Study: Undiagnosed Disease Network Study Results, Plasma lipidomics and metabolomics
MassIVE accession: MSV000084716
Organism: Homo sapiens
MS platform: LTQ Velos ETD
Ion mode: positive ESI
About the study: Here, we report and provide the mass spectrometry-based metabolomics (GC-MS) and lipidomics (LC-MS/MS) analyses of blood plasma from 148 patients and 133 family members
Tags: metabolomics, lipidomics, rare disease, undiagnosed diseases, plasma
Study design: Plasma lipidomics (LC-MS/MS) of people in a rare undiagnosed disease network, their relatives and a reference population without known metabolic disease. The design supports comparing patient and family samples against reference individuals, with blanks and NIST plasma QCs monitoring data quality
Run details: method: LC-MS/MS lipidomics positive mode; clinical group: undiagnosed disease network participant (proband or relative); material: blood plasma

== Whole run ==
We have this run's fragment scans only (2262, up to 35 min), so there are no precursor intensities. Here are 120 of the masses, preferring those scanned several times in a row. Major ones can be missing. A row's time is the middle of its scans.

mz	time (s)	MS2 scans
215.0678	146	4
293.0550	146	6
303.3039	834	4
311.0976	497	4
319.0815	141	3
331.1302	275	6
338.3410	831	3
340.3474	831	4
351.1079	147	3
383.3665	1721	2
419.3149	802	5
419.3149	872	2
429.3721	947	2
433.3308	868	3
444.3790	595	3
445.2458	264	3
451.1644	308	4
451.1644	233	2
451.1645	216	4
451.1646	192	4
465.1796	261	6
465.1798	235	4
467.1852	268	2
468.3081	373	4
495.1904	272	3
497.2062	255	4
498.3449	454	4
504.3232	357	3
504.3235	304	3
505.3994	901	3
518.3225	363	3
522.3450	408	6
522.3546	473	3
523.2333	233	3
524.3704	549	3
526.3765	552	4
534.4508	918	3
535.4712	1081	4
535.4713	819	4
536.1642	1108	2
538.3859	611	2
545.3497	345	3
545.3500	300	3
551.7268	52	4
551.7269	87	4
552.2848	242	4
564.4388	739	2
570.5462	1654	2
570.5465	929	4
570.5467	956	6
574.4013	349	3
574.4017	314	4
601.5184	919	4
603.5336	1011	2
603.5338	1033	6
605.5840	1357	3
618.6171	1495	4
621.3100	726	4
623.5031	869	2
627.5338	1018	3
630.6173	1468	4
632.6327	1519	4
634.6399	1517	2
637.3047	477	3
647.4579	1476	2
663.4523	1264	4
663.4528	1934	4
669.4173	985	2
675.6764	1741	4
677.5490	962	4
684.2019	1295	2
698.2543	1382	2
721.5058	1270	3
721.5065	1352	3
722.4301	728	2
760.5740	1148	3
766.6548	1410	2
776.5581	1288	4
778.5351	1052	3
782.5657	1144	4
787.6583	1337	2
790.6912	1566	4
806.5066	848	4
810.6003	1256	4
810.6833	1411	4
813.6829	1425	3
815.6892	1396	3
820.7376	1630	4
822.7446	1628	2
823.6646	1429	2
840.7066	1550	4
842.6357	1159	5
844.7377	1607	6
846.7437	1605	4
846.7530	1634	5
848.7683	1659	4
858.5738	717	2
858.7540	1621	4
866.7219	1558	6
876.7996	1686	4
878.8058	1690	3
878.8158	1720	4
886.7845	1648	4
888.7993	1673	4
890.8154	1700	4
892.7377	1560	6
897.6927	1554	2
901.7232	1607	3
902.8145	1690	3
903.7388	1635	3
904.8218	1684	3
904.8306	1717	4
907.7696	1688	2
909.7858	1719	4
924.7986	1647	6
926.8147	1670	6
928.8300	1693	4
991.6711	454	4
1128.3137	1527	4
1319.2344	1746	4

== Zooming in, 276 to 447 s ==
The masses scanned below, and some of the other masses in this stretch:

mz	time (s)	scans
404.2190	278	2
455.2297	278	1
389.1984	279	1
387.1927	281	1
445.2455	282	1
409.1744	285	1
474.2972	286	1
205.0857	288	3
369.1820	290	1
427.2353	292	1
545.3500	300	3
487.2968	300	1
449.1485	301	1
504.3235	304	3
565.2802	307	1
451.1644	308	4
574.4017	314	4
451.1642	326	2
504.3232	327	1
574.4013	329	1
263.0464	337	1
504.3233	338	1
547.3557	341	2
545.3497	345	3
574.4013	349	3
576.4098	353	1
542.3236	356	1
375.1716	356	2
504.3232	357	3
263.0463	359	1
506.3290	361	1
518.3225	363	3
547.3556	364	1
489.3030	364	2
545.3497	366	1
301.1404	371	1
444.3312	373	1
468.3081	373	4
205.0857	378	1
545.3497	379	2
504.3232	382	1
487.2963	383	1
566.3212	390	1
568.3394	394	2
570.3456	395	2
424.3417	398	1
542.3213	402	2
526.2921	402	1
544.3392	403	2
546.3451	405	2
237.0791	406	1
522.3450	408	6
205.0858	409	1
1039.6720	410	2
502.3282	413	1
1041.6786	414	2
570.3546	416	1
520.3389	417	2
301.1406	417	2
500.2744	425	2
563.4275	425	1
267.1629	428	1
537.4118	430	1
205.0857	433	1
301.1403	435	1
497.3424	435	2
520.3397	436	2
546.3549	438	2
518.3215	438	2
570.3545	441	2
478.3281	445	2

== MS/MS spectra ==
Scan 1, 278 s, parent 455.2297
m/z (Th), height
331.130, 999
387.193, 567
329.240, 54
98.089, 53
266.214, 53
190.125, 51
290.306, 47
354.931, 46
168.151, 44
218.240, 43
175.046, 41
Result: C25H27N8O+; most likely C25H26N8O as [M+H]+. No structure assigned. This scan alone may not settle the call. Confidence 0.76.
Annotated peaks:
- 331.130 C18H15N6O+
- 387.193 C22H23N6O+

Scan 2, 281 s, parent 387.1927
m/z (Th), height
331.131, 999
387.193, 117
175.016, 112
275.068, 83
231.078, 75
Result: Tentative composition C22H23N6O+. May be an in-source fragment. Confidence 0.64.
Annotated peaks:
- 331.131 C18H15N6O+
- 387.193 precursor

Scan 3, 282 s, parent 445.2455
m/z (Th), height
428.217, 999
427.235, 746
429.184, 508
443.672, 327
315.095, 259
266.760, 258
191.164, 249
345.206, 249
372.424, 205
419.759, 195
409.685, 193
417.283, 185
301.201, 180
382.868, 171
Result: Tentative composition C24H29N8O+. Much of the strong signal is not assigned to this ion.

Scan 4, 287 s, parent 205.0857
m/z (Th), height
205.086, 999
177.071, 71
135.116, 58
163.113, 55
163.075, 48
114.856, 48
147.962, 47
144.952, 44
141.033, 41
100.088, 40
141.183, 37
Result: Tentative composition C12H13O3+. This scan alone may not settle the call.

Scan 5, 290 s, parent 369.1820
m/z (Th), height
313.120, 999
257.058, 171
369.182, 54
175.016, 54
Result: Precursor loses C4H8 to 313.120. Formula candidates: C19H30O5P+, score 0.75; C24H26NaO2+, score 0.15. Top candidate: [M+H]+ of C19H29O5P. If C19H30O5P+: fragment formulas: 313.120 C15H22O5P+, 257.058 C11H14O5P+, 175.016 C6H8O4P+.

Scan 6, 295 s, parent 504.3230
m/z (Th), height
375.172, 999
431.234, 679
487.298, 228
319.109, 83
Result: Tentative composition C29H47NO4P+. Confidence 0.59.
Annotated peaks:
- 319.109 C17H20O4P+
- 375.172 C21H28O4P+
- 431.234 C25H36O4P+
- 487.298 C29H44O4P+
Chance of each structure for C29H43O4P [M+NH4]+:
- CC(C)(C)c1cc2c(c(C(C)(C)C)c1)OP(=O)(O)Oc1c(cc(C(C)(C)C)cc1C(C)(C)C)C2 (0.47)
- none of these (0.53)

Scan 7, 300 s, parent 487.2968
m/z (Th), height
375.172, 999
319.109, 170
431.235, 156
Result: [M+H]+ of C29H43O4P; best candidate, uncertain: CC(C)(C)c1cc2c(c(C(C)(C)C)c1)OP(=O)(O)Oc1c(cc(C(C)(C)C)cc1C(C)(C)C)C2. Confidence 0.54. Class: Organic phosphoric acids and derivatives.
Annotated peaks:
- 319.109 C17H20O4P+
- 375.172 C21H28O4P+
- 431.235 C25H36O4P+
Chance of each structure for C29H43O4P [M+H]+:
- CC(C)(C)c1cc2c(c(C(C)(C)C)c1)OP(=O)(O)Oc1c(cc(C(C)(C)C)cc1C(C)(C)C)C2 (0.54)
- CC(C)(C)c1ccc2c(C(C)(C)C)c1Cc1c(C(C)(C)C)ccc(c1C(C)(C)C)OP(=O)(O)O2 (0.04)
- COP1(=O)Oc2c(cc(C(C)(C)C)cc2C(C)(C)C)-c2cc(C(C)(C)C)cc(C(C)(C)C)c2O1 (0.04)
- CC(C)(C)c1cc2c(c(C(C)(C)C)c1)Cc1c(cc(C(C)(C)C)cc1C(C)(C)C)OP(=O)(O)O2 (0.04)
- none of these (0.34)

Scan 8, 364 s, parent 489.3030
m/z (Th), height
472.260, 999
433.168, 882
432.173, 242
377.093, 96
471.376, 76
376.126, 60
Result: Tentative composition C29H44O4P+. What was isolated is the M+2 isotope of that ion.

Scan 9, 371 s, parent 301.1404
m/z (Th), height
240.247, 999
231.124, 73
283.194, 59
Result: Ion formula C16H22NaO4+; adduct and structure open. This ion alone may not settle the call.

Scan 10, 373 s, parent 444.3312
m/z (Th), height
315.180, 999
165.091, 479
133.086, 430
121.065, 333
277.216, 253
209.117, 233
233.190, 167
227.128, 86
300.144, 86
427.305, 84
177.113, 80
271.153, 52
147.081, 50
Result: Likely CC(C)(C)CC(C)(C)c1ccc(OCCOCCOCCOCCOCCO)cc1 (C24H42O6, [M+NH4]+). Confidence 0.71. Class: Benzene and substituted derivatives.
Annotated peaks:
- 121.065 C8H9O+
- 147.081 C10H11O+
- 165.091 C10H13O2+
- 209.117 C12H17O3+
- 227.128 C12H19O4+
- 233.190 C16H25O+ (*CCOc1ccc(C(C)(C)CC(C)(C)C)cc1)
- 271.153 C14H23O5+
- 315.180 C16H27O6+ (*c1ccc(OCCOCCOCCOCCOCCO)cc1)
- 427.305 C24H43O6+
Chance of each structure for C24H42O6 [M+NH4]+:
- CC(C)(C)CC(C)(C)c1ccc(OCCOCCOCCOCCOCCO)cc1 (0.71)
- CCCCCC(C)(C)c1ccc(OCCOCCOCCOCCOCCO)cc1 (0.04)
- none of these (0.25)

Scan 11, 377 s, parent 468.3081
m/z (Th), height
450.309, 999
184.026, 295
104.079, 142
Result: Ion formula C22H47NO7P+; adduct and structure open. This scan alone may not settle the call. Much of the strong signal is not assigned to this ion.

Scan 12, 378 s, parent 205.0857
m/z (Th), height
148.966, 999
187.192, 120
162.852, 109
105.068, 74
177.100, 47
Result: Tentative composition C12H13O3+. This scan alone may not settle the call. Much of the strong signal is not assigned to this ion.

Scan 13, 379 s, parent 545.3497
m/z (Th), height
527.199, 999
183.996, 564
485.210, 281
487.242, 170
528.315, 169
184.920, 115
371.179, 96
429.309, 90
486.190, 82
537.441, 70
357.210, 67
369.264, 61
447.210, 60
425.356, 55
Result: Tentative composition C31H50N2O4P+. This ion alone may not settle the call.

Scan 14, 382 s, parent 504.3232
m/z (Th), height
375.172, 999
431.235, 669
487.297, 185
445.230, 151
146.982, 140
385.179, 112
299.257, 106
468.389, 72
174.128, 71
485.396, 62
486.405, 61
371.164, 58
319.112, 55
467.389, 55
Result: [M+NH4]+ of C29H43O4P; best candidate, uncertain: CC(C)(C)c1cc2c(c(C(C)(C)C)c1)OP(=O)(O)Oc1c(cc(C(C)(C)C)cc1C(C)(C)C)C2. This scan alone may not settle the call. Confidence 0.52.
Annotated peaks:
- 174.128 C12H16N+
- 375.172 C21H28O4P+
- 431.235 C25H36O4P+
- 487.297 C29H44O4P+
Chance of each structure for C29H43O4P [M+NH4]+:
- CC(C)(C)c1cc2c(c(C(C)(C)C)c1)OP(=O)(O)Oc1c(cc(C(C)(C)C)cc1C(C)(C)C)C2 (0.52)
- none of these (0.48)

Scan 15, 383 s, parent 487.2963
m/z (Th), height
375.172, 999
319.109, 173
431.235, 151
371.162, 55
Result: [M+H]+ of C29H43O4P; best candidate, uncertain: CC(C)(C)c1cc2c(c(C(C)(C)C)c1)OP(=O)(O)Oc1c(cc(C(C)(C)C)cc1C(C)(C)C)C2. Confidence 0.52. Class: Organic phosphoric acids and derivatives.
Annotated peaks:
- 319.109 C17H20O4P+
- 375.172 C21H28O4P+
- 431.235 C25H36O4P+
Chance of each structure for C29H43O4P [M+H]+:
- CC(C)(C)c1cc2c(c(C(C)(C)C)c1)OP(=O)(O)Oc1c(cc(C(C)(C)C)cc1C(C)(C)C)C2 (0.52)
- none of these (0.48)

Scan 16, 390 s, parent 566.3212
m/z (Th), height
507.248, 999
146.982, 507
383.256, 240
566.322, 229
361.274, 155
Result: Likely the lipid LPC 20:4 (C28H50NO7P, [M+Na]+). Confidence 0.85.
Annotated peaks:
- 146.982 C2H5NaO4P+
- 361.274 C23H37O3+
- 507.248 C25H41NaO7P+
- 566.322 precursor

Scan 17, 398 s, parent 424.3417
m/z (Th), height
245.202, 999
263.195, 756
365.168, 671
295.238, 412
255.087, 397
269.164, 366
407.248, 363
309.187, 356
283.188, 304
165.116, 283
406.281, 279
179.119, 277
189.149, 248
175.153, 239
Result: Tentative composition C25H46NO4+.

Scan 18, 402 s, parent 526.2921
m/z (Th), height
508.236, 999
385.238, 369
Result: Tentative composition C27H45NO7P+. This scan alone may not settle the call. Much of the strong signal is not assigned to this ion.

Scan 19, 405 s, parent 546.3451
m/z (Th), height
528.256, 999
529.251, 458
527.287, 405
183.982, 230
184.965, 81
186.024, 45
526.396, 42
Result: Tentative composition C28H51NO7P+. What was isolated is the M+2 isotope of that ion.

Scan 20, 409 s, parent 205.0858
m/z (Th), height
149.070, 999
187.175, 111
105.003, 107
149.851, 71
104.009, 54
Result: Tentative composition C12H13O3+. This scan alone may not settle the call. Much of the strong signal is not assigned to this ion.

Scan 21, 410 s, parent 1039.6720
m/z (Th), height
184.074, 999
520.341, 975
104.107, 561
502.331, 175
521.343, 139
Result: Tentative composition C52H101N2O14P2+. Confidence 0.84. Class: Glycerophospholipids.
Annotated peaks:
- 104.107 C5H14NO+
- 184.074 C5H15NO4P+

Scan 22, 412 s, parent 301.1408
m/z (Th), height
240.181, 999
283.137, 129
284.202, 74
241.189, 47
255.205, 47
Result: Tentative composition C16H22NaO4+. This scan alone may not settle the call.

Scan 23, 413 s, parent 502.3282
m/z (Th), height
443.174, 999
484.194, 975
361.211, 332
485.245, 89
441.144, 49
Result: Tentative composition C26H49NO6P+. This scan alone may not settle the call.

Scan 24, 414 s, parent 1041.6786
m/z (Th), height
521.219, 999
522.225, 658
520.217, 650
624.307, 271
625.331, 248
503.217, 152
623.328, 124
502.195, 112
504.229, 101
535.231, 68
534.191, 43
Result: Tentative composition C52H101N2O14P2+. What was isolated is the M+2 isotope of that ion.

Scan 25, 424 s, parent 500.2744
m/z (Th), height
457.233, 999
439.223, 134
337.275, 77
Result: A weak lead: LPE 18:2, C23H44NO7P, [M+Na]+. Confidence 0.53.
Annotated peaks:
- 337.275 C21H37O3+
- 439.223 C21H37NaO6P+
- 457.233 C21H39NaO7P+

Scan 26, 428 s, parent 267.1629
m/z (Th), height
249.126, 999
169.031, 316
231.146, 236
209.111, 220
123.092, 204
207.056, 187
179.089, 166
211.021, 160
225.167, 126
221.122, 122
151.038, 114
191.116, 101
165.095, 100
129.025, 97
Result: Precursor loses C2H6O to 221.122. By mass alone: 123.092 C7H11N2+.

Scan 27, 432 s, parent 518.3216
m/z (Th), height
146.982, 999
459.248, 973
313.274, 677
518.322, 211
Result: A weak lead: LPC 16:0, C24H50NO7P, [M+Na]+. Confidence 0.64.
Annotated peaks:
- 146.982 C2H5NaO4P+
- 313.274 C19H37O3+
- 459.248 C21H41NaO7P+
- 518.322 precursor

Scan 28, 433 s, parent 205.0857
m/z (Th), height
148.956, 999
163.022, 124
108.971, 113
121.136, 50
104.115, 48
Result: Tentative composition C12H13O3+. This scan alone may not settle the call. Much of the strong signal is not assigned to this ion.

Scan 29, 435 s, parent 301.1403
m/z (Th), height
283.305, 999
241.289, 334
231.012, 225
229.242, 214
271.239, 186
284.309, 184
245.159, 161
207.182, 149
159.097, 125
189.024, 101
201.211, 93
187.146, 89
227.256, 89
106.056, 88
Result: Ion formula C16H22NaO4+; adduct and structure open. This ion alone may not settle the call.

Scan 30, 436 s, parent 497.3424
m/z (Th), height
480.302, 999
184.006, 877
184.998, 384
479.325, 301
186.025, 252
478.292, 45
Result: Tentative composition C24H51NO7P+. What was isolated is the M+1 isotope of that ion.

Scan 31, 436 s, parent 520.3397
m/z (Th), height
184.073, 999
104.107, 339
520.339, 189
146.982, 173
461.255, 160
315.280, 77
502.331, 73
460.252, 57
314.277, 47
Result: A weak lead: LPC 18:2, C26H50NO7P, [M+H]+. Confidence 0.59.
Annotated peaks:
- 104.107 C5H14NO+
- 184.073 C5H15NO4P+
- 502.331 C26H49NO6P+
- 520.339 precursor

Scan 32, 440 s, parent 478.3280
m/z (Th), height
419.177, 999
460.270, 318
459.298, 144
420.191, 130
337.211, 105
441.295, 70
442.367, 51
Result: Ion formula C24H49NO6P+; adduct and structure open. This scan alone may not settle the call.

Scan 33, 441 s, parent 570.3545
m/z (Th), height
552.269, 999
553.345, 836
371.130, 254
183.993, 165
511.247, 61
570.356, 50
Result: Ion formula C30H53NO7P+; adduct and structure open. This scan alone may not settle the call. Much of the strong signal is not assigned to this ion.

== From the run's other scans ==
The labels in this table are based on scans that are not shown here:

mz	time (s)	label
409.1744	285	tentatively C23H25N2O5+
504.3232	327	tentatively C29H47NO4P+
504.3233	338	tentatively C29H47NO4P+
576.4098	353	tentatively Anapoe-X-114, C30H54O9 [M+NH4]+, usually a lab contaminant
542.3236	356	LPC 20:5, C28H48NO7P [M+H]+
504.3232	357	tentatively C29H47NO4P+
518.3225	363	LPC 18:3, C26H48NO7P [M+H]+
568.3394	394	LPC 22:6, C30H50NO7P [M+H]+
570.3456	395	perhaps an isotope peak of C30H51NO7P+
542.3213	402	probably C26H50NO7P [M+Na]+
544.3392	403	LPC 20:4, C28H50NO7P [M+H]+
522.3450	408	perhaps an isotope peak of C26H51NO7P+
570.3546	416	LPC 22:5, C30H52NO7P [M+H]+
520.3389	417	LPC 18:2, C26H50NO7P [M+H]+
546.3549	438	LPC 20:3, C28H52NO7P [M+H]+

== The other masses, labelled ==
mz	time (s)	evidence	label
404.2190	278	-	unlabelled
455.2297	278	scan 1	probably C25H26N8O [M+H]+
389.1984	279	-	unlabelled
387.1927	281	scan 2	tentatively C22H23N6O+
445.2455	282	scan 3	tentatively C24H29N8O+ (the spectrum may be mixed)
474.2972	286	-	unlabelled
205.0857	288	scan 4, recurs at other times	tentatively C12H13O3+ (perhaps background, or a peak's tail)
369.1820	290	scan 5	unlabelled
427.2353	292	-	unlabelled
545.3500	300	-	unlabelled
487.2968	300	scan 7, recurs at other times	tentatively CC(C)(C)c1cc2c(c(C(C)(C)C)c1)OP(=O)(O)Oc1c(cc(C(C)(C)C)cc1C(C)(C)C)C2, C29H43O4P [M+H]+, usually a lab contaminant (perhaps background, or a peak's tail)
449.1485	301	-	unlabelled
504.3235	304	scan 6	tentatively C29H47NO4P+
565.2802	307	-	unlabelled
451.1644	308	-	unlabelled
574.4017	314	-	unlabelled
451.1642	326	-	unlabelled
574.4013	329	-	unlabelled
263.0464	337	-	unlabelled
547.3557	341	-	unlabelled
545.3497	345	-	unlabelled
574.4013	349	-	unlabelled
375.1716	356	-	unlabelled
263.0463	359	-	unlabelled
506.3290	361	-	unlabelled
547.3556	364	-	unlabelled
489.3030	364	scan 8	perhaps an isotope peak of C29H44O4P+
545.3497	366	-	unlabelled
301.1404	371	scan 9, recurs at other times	probably C16H22NaO4+ (perhaps background, or a peak's tail)
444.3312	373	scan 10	likely CC(C)(C)CC(C)(C)c1ccc(OCCOCCOCCOCCOCCO)cc1, C24H42O6 [M+NH4]+, usually a lab contaminant
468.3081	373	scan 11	probably C22H47NO7P+ (the spectrum may be mixed)
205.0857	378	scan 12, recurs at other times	tentatively C12H13O3+ (the spectrum may be mixed) (perhaps background, or a peak's tail)
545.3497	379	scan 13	tentatively C31H50N2O4P+
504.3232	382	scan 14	tentatively CC(C)(C)c1cc2c(c(C(C)(C)C)c1)OP(=O)(O)Oc1c(cc(C(C)(C)C)cc1C(C)(C)C)C2, C29H43O4P [M+NH4]+, usually a lab contaminant
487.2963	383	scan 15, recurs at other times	tentatively CC(C)(C)c1cc2c(c(C(C)(C)C)c1)OP(=O)(O)Oc1c(cc(C(C)(C)C)cc1C(C)(C)C)C2, C29H43O4P [M+H]+, usually a lab contaminant (perhaps background, or a peak's tail)
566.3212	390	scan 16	likely LPC 20:4, C28H50NO7P [M+Na]+
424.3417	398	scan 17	tentatively C25H46NO4+
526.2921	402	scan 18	tentatively C27H45NO7P+ (the spectrum may be mixed)
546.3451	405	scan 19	perhaps an isotope peak of C28H51NO7P+
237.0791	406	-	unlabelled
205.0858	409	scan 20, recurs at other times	tentatively C12H13O3+ (the spectrum may be mixed) (perhaps background, or a peak's tail)
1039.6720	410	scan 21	tentatively C52H101N2O14P2+
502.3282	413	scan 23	tentatively C26H49NO6P+
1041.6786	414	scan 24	perhaps an isotope peak of C52H101N2O14P2+
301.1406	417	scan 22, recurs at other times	tentatively C16H22NaO4+ (perhaps background, or a peak's tail)
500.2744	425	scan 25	tentatively LPE 18:2, C23H44NO7P [M+Na]+
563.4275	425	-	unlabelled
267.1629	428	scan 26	unlabelled
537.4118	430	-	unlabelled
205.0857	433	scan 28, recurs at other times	tentatively C12H13O3+ (the spectrum may be mixed) (perhaps background, or a peak's tail)
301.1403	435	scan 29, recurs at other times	probably C16H22NaO4+ (perhaps background, or a peak's tail)
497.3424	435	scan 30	perhaps an isotope peak of C24H51NO7P+
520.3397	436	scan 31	tentatively LPC 18:2, C26H50NO7P [M+H]+
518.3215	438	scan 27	tentatively LPC 16:0, C24H50NO7P [M+Na]+
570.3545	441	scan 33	probably C30H53NO7P+ (the spectrum may be mixed)
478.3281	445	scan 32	probably C24H49NO6P+